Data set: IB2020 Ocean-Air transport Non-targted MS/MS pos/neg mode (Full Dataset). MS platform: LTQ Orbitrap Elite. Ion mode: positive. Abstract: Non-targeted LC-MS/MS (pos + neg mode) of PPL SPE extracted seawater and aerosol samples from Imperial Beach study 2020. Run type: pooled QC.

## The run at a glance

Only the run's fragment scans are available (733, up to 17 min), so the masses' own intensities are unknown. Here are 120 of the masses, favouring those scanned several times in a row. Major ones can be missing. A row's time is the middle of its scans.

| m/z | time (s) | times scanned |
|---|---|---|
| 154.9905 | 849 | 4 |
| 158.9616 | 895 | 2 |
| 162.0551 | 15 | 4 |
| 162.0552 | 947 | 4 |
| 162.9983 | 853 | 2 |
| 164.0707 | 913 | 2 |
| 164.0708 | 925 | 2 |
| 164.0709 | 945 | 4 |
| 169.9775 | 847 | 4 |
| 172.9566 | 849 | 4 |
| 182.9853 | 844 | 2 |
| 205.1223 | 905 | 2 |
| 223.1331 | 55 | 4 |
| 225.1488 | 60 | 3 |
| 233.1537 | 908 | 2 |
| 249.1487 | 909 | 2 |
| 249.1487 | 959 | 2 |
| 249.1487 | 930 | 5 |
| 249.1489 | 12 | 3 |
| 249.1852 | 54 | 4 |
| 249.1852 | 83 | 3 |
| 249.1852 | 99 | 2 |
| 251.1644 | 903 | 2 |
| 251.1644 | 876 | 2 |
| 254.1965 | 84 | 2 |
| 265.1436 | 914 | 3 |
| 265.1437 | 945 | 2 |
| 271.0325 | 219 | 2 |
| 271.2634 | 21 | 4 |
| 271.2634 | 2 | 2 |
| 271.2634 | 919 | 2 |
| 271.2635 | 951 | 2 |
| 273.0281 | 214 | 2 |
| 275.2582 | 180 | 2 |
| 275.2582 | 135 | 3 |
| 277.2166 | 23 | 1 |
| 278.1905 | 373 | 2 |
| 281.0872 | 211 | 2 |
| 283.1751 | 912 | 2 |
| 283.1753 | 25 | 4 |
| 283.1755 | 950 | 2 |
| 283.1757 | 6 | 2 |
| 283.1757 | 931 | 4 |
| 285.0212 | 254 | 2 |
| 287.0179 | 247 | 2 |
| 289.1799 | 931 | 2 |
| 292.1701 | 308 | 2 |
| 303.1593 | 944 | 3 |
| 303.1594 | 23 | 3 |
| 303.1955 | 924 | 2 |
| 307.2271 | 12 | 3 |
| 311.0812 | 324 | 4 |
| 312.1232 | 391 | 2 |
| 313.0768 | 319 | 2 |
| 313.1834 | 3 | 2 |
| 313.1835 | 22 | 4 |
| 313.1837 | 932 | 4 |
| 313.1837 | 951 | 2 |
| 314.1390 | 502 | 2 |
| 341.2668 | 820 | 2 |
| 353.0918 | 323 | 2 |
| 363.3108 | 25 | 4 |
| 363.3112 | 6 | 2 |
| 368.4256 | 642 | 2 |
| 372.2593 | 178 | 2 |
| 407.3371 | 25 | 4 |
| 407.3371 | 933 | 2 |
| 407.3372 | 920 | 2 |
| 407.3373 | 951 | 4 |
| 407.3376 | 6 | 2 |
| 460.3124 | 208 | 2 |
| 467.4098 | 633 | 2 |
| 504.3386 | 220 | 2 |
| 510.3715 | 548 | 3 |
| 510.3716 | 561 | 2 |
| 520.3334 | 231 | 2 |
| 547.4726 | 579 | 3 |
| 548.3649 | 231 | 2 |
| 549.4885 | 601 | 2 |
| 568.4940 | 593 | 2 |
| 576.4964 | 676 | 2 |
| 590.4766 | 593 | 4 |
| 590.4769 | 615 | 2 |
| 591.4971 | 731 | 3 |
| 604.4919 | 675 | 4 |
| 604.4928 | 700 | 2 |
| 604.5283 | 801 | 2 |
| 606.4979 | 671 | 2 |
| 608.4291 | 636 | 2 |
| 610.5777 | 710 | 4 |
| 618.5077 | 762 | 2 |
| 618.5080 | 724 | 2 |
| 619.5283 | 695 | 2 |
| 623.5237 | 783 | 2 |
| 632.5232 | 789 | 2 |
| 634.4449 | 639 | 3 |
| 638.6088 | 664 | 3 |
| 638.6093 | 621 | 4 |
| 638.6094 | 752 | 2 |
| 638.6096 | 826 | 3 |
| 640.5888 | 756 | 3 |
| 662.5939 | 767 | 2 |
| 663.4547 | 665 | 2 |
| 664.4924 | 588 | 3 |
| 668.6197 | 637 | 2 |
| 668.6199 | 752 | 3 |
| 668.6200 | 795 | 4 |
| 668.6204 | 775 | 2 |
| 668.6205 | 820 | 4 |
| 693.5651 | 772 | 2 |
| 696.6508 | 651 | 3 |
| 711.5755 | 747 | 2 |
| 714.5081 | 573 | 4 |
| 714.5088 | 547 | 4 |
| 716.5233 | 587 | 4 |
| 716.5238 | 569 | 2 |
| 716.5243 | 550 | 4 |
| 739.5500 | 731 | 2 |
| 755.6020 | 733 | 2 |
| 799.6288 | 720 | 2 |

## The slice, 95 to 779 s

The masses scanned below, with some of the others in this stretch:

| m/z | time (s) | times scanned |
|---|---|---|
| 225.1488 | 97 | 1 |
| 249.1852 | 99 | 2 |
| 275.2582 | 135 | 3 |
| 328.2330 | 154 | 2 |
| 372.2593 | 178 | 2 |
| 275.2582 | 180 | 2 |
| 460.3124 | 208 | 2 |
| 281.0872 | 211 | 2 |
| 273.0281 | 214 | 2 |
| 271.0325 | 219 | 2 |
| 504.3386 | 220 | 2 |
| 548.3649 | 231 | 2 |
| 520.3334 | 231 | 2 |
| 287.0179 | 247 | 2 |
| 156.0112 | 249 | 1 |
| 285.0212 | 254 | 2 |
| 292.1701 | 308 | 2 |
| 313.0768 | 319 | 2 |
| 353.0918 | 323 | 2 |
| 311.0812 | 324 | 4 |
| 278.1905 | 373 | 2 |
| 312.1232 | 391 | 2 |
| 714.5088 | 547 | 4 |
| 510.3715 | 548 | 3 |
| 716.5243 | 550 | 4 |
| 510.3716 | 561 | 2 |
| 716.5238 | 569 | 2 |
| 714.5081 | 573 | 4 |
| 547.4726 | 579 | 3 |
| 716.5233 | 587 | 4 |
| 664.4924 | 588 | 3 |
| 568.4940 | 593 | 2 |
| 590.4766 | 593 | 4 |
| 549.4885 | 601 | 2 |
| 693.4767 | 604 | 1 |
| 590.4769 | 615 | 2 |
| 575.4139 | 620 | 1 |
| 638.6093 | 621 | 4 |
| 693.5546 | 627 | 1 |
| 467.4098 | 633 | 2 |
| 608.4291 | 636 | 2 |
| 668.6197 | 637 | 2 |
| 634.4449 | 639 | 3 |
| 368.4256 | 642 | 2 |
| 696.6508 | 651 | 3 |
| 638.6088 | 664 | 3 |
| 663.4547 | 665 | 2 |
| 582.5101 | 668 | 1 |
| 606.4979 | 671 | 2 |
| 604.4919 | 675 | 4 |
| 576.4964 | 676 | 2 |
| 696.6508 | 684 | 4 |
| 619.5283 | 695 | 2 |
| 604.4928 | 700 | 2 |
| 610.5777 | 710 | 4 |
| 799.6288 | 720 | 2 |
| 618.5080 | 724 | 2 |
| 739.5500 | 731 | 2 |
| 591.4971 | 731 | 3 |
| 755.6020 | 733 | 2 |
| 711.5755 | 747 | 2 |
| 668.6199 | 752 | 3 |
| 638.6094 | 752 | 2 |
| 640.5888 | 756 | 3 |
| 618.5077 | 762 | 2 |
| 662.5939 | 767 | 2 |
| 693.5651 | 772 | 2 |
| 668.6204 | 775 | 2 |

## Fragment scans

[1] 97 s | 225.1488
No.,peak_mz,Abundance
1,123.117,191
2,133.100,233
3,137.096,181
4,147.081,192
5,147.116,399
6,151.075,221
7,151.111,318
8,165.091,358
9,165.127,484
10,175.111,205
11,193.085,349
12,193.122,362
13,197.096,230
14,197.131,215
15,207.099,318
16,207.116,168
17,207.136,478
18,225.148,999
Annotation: C13H21O3+; most likely C13H20O3 as [M+H]+. No structure assigned. (p = 0.73).
Peak assignments: 123.117 = C9H15+; 133.100 = C10H13+ loss of C3H8O3; 137.096 = C9H13O+ loss of C4H8O2; 147.081 = C10H11O+; 147.116 = C11H15+ loss of C2H6O3; 151.075 = C9H11O2+ loss of C4H10O; 151.111 = C10H15O+ loss of C3H6O2; 165.091 = C10H13O2+ loss of C3H8O; 165.127 = C11H17O+ loss of C2H4O2; 175.111 = C12H15O+; 193.122 = C12H17O2+ loss of CH4O; 207.136 = C13H19O2+ loss of H2O; 225.148 = precursor

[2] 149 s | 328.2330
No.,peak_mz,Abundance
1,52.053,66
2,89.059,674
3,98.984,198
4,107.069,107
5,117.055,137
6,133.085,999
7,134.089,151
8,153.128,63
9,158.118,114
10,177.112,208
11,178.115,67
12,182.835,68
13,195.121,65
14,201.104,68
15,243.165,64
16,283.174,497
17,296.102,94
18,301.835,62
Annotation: C14H34NO7+; most likely C14H30O7 as [M+NH4]+. No structure assigned. (p = 0.90). Likely class: Organooxygen compounds.
Peak assignments: 89.059 = C4H9O2+; 107.069 = C4H11O3+; 117.055 = C5H9O3+; 133.085 = C6H13O3+; 177.112 = C8H17O4+; 195.121 = C8H19O5+; 283.174 = C12H27O7+ loss of C2H7N
Possible structures for C14H30O7 [M+NH4]+ (probability): CCOCCOCCOCCOCCOCCOCCO (0.28); CCC(O)COCCOCCOCCOCCOCCO (0.03); none of these (0.69)

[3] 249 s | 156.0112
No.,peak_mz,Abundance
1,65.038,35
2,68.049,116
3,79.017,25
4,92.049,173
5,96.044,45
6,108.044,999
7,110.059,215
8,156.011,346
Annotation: Best structure, with high confidence: Sulfanilic acid, Nc1ccc(S(=O)(=O)O)cc1 (C6H7NO3S, [M+H-H2O]+). (p = 0.98). Likely class: Benzene and substituted derivatives.
Peak assignments: 68.049 = C4H6N+ loss of C2O2S; 92.049 = C6H6N+ (*c1ccc(N)cc1); 96.044 = C5H6NO+ loss of COS; 108.044 = C6H6NO+ loss of OS; 156.011 = precursor
Possible structures for C6H7NO3S [M+H-H2O]+ (probability): Sulfanilic acid, Nc1ccc(S(=O)(=O)O)cc1 (0.98); none of these (0.02)

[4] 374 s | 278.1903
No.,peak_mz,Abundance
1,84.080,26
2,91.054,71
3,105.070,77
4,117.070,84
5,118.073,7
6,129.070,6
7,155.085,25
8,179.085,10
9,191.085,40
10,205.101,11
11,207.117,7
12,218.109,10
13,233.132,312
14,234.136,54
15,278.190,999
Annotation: Ion formula C20H24N+; adduct and structure open. (p = 1.00). Likely class: Dibenzocycloheptenes.
Peak assignments: 84.080 = C5H10N+; 91.054 = C7H7+; 105.070 = C8H9+; 117.070 = C9H9+; 155.085 = C12H11+; 191.085 = C15H11+ loss of C5H13N; 233.132 = C18H17+ loss of C2H7N; 278.190 = precursor

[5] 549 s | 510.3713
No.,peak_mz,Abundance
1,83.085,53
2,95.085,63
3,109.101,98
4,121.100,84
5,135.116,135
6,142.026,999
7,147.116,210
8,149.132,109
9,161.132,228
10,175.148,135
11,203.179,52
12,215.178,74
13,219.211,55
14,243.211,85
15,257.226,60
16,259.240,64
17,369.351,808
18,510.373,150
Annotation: C29H52NO4P, [M+H]+: C(CCC(C)C1CCC2C3CC=C4CC(OP(=O)(O)OCCN)CCC4(C)C3CCC12C)C(C)C or an isomer (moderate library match).
Peak assignments: 83.085 = C6H11+; 95.085 = C7H11+; 109.101 = C8H13+; 121.100 = C9H13+; 135.116 = C10H15+; 142.026 = C2H9NO4P+; 147.116 = C11H15+; 149.132 = C11H17+; 161.132 = C12H17+; 175.148 = C13H19+; 203.179 = C15H23+; 215.178 = C16H23+; 219.211 = C16H27+; 259.240 = C19H31+; 369.351 = C27H45+; 510.373 = precursor

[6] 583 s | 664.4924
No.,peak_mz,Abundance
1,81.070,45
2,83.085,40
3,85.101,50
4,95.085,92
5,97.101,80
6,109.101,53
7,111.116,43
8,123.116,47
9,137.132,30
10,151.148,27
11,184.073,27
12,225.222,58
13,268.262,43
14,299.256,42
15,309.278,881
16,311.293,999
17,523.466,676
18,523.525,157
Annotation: Ion formula C35H71NO8P+; adduct and structure open. (p = 0.99). Likely class: Glycerophospholipids.
Peak assignments: 81.070 = C6H9+; 85.101 = C6H13+; 95.085 = C7H11+; 97.101 = C7H13+; 109.101 = C8H13+; 111.116 = C8H15+; 123.116 = C9H15+; 268.262 = C17H34NO+; 299.256 = C18H35O3+; 309.278 = C20H37O2+; 311.293 = C20H39O2+

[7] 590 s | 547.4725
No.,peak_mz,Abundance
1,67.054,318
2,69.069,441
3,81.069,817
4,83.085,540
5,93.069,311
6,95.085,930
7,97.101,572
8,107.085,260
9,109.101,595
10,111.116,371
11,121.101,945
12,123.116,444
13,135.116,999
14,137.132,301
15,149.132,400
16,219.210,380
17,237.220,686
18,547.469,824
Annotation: Ion formula C35H63O4+; adduct and structure open. (p = 0.99). Likely class: Glycerolipids.
Peak assignments: 67.054 = C5H7+; 69.069 = C5H9+; 81.069 = C6H9+; 83.085 = C6H11+; 93.069 = C7H9+; 95.085 = C7H11+; 97.101 = C7H13+; 107.085 = C8H11+; 109.101 = C8H13+; 111.116 = C8H15+; 121.101 = C9H13+; 123.116 = C9H15+; 135.116 = C10H15+; 137.132 = C10H17+; 149.132 = C11H17+; 219.210 = C16H27+; 237.220 = C16H29O+; 547.469 = precursor

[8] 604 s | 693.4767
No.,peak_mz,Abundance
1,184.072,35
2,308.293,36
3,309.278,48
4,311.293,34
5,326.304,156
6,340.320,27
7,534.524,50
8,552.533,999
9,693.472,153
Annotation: Ion formula C34H70NaO12+; adduct and structure open. Another ion of the same compound would help confirm this. Much of the strong signal is not assigned to this ion.

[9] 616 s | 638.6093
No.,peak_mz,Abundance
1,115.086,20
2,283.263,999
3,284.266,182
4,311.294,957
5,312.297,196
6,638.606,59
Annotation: Best ion formula, uncertain: C40H80NO4+. (p = 0.85).
Peak assignments: 283.263 = C18H35O2+; 311.294 = C20H39O2+; 638.606 = precursor

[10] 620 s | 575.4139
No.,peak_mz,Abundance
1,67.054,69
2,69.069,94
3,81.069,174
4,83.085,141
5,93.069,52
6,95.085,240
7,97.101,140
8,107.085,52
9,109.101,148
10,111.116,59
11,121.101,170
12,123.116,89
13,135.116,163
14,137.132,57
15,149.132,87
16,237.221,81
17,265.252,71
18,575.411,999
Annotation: Best ion formula, uncertain: C29H60NaO9+. Another ion of the same compound would help confirm this. (p = 0.53).
Peak assignments: 67.054 = C5H7+; 69.069 = C5H9+; 81.069 = C6H9+; 83.085 = C6H11+; 93.069 = C7H9+; 95.085 = C7H11+; 97.101 = C7H13+; 107.085 = C8H11+; 109.101 = C8H13+; 111.116 = C8H15+; 121.101 = C9H13+; 123.116 = C9H15+; 135.116 = C10H15+; 137.132 = C10H17+; 149.132 = C11H17+; 237.221 = C16H29O+; 265.252 = C18H33O+; 575.411 = precursor

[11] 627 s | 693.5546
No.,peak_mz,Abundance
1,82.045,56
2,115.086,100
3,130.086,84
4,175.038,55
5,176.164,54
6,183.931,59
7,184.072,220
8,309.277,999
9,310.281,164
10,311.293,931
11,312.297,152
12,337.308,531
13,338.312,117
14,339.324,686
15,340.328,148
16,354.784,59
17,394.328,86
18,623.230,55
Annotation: C37H78N2O7P+; most likely C37H77N2O7P as [M+H]+. No structure assigned. (p = 0.88). Likely class: Organic phosphoric acids and derivatives. This scan alone may not settle the call.
Peak assignments: 115.086 = C5H11N2O+; 130.086 = C6H12NO2+; 175.038 = C10H7O3+; 176.164 = C9H22NO2+; 184.072 = C5H15NO4P+; 309.277 = C20H37O2+; 311.293 = C20H39O2+; 337.308 = C22H41O2+; 339.324 = C22H43O2+

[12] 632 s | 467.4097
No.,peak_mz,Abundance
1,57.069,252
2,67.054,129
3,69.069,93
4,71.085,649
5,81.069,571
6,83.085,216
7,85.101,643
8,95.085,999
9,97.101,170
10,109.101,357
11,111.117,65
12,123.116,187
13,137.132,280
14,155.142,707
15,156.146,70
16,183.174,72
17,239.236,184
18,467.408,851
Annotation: Best ion formula, uncertain: C29H55O4+. (p = 0.56).
Peak assignments: 57.069 = C4H9+; 67.054 = C5H7+; 69.069 = C5H9+; 71.085 = C5H11+; 81.069 = C6H9+; 83.085 = C6H11+; 85.101 = C6H13+; 95.085 = C7H11+; 97.101 = C7H13+; 109.101 = C8H13+; 111.117 = C8H15+; 123.116 = C9H15+; 137.132 = C10H17+; 155.142 = C10H19O+; 183.174 = C12H23O+; 239.236 = C16H31O+; 467.408 = precursor

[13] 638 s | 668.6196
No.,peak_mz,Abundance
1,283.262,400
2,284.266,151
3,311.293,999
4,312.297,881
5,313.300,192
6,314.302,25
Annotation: Best ion formula, uncertain: C41H82NO5+.
Peak assignments: 283.262 = C18H35O2+; 311.293 = C20H39O2+

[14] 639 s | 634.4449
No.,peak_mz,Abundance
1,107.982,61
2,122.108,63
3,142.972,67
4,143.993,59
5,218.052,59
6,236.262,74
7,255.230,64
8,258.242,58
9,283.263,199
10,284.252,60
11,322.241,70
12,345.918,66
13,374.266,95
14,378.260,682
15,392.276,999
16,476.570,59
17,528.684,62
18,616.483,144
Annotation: Best ion formula, uncertain: C33H65NO8P+. This scan alone may not settle the call.

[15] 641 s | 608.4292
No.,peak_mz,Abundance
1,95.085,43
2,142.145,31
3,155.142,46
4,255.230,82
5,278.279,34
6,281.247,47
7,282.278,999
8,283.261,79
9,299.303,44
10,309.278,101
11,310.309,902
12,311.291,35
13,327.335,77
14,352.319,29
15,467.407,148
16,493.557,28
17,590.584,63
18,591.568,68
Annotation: Probably PE 26:0, C31H62NO8P, as [M+H]+. (p = 0.89).
Peak assignments: 95.085 = C7H11+; 155.142 = C10H19O+; 255.230 = C16H31O2+; 281.247 = C18H33O2+; 282.278 = C18H36NO+; 309.278 = C20H37O2+; 310.309 = C20H40NO+; 467.407 = C29H55O4+

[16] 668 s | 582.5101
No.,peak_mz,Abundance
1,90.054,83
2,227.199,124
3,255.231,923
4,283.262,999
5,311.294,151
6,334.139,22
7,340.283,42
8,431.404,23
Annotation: Ion formula C35H68NO5+; adduct and structure open. (p = 1.00).
Peak assignments: 90.054 = C3H8NO2+; 227.199 = C14H27O2+; 255.231 = C16H31O2+; 283.262 = C18H35O2+; 311.294 = C20H39O2+; 340.283 = C20H38NO3+

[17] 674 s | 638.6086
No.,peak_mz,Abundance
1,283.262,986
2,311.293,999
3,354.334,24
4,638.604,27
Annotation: Best ion formula, uncertain: C40H80NO4+. (p = 0.86).
Peak assignments: 283.262 = C18H35O2+; 311.293 = C20H39O2+; 638.604 = precursor

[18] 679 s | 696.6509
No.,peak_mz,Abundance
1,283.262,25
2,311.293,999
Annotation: Ion formula C43H86NO5+; adduct and structure open. (p = 0.92).
Peak assignments: 311.293 = C20H39O2+
Possible structures for C43H86NO5 [M]+ (probability): 2-hydroxyethyl-methyl-bis(2-octadecanoyloxyethyl)azanium, CCCCCCCCCCCCCCCCCC(=O)OCC[N+](C)(CCO)CCOC(=O)CCCCCCCCCCCCCCCCC (0.18); none of these (0.82)

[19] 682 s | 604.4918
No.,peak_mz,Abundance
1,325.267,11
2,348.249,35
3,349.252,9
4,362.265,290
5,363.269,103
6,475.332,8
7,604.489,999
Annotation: C35H67NNaO5+; most likely C35H67NO5 as [M+Na]+. No structure assigned. (p = 0.98). Likely class: Carboxylic acids and derivatives.
Peak assignments: 348.249 = C19H35NNaO3+; 362.265 = C20H37NNaO3+; 604.489 = precursor
Possible structures for C35H67NO5 [M+Na]+ (probability): 2-(9-pentadecanoyloxyoctadecanoylamino)acetic acid, CCCCCCCCCCCCCCC(=O)OC(CCCCCCCCC)CCCCCCCC(=O)NCC(=O)O (0.18); CCCCCCCCCCCCCCCC(CC(=O)NCC(=O)O)OC(=O)CCCCCCCCCCCC(C)C (in silico) (0.03); COC(=O)CNC(=O)CC(CCCCCCCCCCCC(C)C)OC(=O)CCCCCCCCCCCC(C)C (in silico) (0.03); CC(C)CCCCCCCCCCCCC(CC(=O)NCC(=O)O)OC(=O)CCCCCCCCCCCC(C)C (in silico) (0.03); none of these (0.73)

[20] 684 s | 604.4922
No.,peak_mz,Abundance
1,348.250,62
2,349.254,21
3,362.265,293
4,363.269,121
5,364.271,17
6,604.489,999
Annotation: C35H67NNaO5+; most likely C35H67NO5 as [M+Na]+. No structure assigned. (p = 0.97). Likely class: Carboxylic acids and derivatives.
Peak assignments: 348.250 = C19H35NNaO3+; 362.265 = C20H37NNaO3+; 604.489 = precursor
Possible structures for C35H67NO5 [M+Na]+ (probability): 2-(9-pentadecanoyloxyoctadecanoylamino)acetic acid, CCCCCCCCCCCCCCC(=O)OC(CCCCCCCCC)CCCCCCCC(=O)NCC(=O)O (0.18); CCCCCCCCCCCCCCCC(CC(=O)NCC(=O)O)OC(=O)CCCCCCCCCCCC(C)C (in silico) (0.03); COC(=O)CNC(=O)CC(CCCCCCCCCCCC(C)C)OC(=O)CCCCCCCCCCCC(C)C (in silico) (0.03); CC(C)CCCCCCCCCCCCC(CC(=O)NCC(=O)O)OC(=O)CCCCCCCCCCCC(C)C (in silico) (0.03); none of these (0.73)

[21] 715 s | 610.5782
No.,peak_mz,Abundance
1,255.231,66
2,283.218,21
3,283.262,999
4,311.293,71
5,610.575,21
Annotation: Ion formula C38H76NO4+; adduct and structure open. (p = 0.97).
Peak assignments: 255.231 = C16H31O2+; 283.262 = C18H35O2+; 311.293 = C20H39O2+; 610.575 = precursor
Possible structures for C38H76NO4 [M]+ (probability): bis(2-hexadecanoyloxyethyl)-dimethylazanium, CCCCCCCCCCCCCCCC(=O)OCC[N+](C)(C)CCOC(=O)CCCCCCCCCCCCCCC (0.14); none of these (0.86)

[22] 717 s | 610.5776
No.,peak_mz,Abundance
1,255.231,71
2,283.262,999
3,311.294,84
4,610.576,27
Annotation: Ion formula C38H76NO4+; adduct and structure open. (p = 0.97).
Peak assignments: 255.231 = C16H31O2+; 283.262 = C18H35O2+; 311.294 = C20H39O2+; 610.576 = precursor
Possible structures for C38H76NO4 [M]+ (probability): bis(2-hexadecanoyloxyethyl)-dimethylazanium, CCCCCCCCCCCCCCCC(=O)OCC[N+](C)(C)CCOC(=O)CCCCCCCCCCCCCCC (0.14); none of these (0.86)

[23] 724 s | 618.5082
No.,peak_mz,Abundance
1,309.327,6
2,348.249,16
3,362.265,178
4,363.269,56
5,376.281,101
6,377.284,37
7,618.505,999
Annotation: C36H69NNaO5+; most likely C36H69NO5 as [M+Na]+. No structure assigned. (p = 0.90).
Peak assignments: 348.249 = C19H35NNaO3+; 362.265 = C20H37NNaO3+; 376.281 = C21H39NNaO3+; 618.505 = precursor
Possible structures for C36H69NO5 [M+Na]+ (probability): 2-(3-hexadecanoyloxyoctadecanoylamino)acetic acid, CCCCCCCCCCCCCCCC(=O)OC(CCCCCCCCCCCCCCC)CC(=O)NCC(=O)O (0.19); none of these (0.81)

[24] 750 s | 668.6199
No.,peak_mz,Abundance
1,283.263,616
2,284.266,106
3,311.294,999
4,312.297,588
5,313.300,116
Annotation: Best ion formula, uncertain: C41H82NO5+.
Peak assignments: 283.263 = C18H35O2+; 311.294 = C20H39O2+

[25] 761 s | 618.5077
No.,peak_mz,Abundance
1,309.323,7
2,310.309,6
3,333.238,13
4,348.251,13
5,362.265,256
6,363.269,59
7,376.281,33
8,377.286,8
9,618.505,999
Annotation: C36H69NNaO5+; most likely C36H69NO5 as [M+Na]+. No structure assigned. (p = 0.90). Likely class: Carboxylic acids and derivatives.
Peak assignments: 333.238 = C19H34NaO3+; 362.265 = C20H37NNaO3+; 376.281 = C21H39NNaO3+; 618.505 = precursor
Possible structures for C36H69NO5 [M+Na]+ (probability): 2-(3-hexadecanoyloxyoctadecanoylamino)acetic acid, CCCCCCCCCCCCCCCC(=O)OC(CCCCCCCCCCCCCCC)CC(=O)NCC(=O)O (0.19); none of these (0.81)

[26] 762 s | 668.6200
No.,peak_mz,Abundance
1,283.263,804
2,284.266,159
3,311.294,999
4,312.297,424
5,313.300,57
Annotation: Best ion formula, uncertain: C41H82NO5+.
Peak assignments: 283.263 = C18H35O2+; 311.294 = C20H39O2+

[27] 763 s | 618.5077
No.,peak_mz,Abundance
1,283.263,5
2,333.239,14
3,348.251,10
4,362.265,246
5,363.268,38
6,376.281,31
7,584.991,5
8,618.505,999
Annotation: C36H69NNaO5+; most likely C36H69NO5 as [M+Na]+. No structure assigned. (p = 0.90). Likely class: Carboxylic acids and derivatives.
Peak assignments: 333.239 = C19H34NaO3+; 362.265 = C20H37NNaO3+; 376.281 = C21H39NNaO3+; 618.505 = precursor
Possible structures for C36H69NO5 [M+Na]+ (probability): 2-(3-hexadecanoyloxyoctadecanoylamino)acetic acid, CCCCCCCCCCCCCCCC(=O)OC(CCCCCCCCCCCCCCC)CC(=O)NCC(=O)O (0.19); none of these (0.81)

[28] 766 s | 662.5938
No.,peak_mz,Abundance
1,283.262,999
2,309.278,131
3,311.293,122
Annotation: Level 4: C38H80NO7+.
Peak assignments: 283.262 = C18H35O2+; 309.278 = C20H37O2+; 311.293 = C20H39O2+

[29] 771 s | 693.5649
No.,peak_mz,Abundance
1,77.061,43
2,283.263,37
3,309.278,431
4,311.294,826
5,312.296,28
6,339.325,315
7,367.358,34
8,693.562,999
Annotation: Tentative formulas, best first: C42H77O7+ 0.35. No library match.

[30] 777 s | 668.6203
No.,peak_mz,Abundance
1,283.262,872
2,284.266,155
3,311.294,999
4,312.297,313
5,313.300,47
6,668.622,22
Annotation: Best ion formula, uncertain: C41H82NO5+.
Peak assignments: 283.262 = C18H35O2+; 311.294 = C20H39O2+; 668.622 = precursor

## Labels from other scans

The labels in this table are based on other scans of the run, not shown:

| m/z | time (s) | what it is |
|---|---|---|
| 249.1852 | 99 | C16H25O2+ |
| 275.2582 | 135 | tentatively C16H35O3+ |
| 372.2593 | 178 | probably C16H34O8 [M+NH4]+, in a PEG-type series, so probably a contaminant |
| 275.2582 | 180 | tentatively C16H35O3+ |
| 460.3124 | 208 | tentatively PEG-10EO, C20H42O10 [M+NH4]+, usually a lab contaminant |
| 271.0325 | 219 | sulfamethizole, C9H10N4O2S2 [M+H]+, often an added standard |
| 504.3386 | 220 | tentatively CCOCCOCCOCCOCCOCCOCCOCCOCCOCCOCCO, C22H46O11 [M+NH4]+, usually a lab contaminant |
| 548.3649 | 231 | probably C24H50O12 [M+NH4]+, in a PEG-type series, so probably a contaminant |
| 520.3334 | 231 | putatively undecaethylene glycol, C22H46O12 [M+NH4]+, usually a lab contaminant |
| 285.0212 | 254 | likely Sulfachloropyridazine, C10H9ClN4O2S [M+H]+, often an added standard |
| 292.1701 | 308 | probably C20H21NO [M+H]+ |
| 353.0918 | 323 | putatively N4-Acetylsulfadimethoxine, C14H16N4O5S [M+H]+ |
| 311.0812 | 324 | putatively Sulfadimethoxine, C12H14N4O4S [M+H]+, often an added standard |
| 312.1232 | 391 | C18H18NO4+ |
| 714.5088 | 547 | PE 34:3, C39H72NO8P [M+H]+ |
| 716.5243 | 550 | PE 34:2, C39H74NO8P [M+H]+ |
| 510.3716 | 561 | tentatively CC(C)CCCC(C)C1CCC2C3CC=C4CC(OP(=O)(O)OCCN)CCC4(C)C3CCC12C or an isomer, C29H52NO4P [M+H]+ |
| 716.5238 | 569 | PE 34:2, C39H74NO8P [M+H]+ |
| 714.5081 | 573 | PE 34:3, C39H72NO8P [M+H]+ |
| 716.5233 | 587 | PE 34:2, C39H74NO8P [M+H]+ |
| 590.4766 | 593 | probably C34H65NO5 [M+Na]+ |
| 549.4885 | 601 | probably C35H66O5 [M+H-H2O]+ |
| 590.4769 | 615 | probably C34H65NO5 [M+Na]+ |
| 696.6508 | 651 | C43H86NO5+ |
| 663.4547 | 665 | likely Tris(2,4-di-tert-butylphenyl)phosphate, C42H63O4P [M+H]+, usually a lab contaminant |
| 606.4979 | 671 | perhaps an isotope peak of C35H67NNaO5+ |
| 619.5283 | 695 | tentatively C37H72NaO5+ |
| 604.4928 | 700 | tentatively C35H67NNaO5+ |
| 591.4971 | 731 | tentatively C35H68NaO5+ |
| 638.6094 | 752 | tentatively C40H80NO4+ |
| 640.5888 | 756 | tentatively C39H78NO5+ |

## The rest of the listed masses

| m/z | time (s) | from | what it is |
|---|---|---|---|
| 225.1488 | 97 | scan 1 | probably C13H20O3 [M+H]+ |
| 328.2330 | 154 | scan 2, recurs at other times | probably C14H30O7 [M+NH4]+ (perhaps background, or a peak's tail) |
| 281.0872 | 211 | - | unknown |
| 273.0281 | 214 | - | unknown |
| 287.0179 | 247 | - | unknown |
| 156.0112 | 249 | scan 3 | Sulfanilic acid, C6H7NO3S [M+H-H2O]+, usually a lab contaminant |
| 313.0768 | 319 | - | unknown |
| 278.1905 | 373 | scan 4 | C20H24N+ |
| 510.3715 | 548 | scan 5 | tentatively CC(C)CCCC(C)C1CCC2C3CC=C4CC(OP(=O)(O)OCCN)CCC4(C)C3CCC12C or an isomer, C29H52NO4P [M+H]+ |
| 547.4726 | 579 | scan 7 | C35H63O4+ |
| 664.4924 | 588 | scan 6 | C35H71NO8P+ |
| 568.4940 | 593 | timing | probably [M+H]+ of the molecule that gives 590.4766 (C34H65NO5) |
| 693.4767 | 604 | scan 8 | probably C34H70NaO12+ (the spectrum may be mixed) |
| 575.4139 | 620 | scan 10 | tentatively C29H60NaO9+ |
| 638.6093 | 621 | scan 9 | tentatively C40H80NO4+ |
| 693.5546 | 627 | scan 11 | probably C37H77N2O7P [M+H]+ |
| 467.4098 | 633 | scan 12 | tentatively C29H55O4+ |
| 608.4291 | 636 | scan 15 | likely PE 26:0, C31H62NO8P [M+H]+ |
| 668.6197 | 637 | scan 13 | tentatively C41H82NO5+ |
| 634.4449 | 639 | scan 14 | tentatively C33H65NO8P+ |
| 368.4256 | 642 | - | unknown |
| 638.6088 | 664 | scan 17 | tentatively C40H80NO4+ |
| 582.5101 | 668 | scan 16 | C35H68NO5+ |
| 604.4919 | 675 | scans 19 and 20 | probably C35H67NO5 [M+Na]+ |
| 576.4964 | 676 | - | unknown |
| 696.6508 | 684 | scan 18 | C43H86NO5+ |
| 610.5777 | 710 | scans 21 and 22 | C38H76NO4+ |
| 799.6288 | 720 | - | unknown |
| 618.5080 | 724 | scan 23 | probably C36H69NO5 [M+Na]+ |
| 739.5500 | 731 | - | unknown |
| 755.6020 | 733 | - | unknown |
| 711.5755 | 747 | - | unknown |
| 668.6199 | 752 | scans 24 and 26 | tentatively C41H82NO5+ |
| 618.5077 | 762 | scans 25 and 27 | probably C36H69NO5 [M+Na]+ |
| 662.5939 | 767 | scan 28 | C38H80NO7+ |
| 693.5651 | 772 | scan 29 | unknown |
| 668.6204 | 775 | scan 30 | tentatively C41H82NO5+ |

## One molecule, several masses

- At 593 s, 2 masses probably come from one molecule, C34H65NO5: 590.4766 [M+Na]+ and 568.4940 [M+H]+.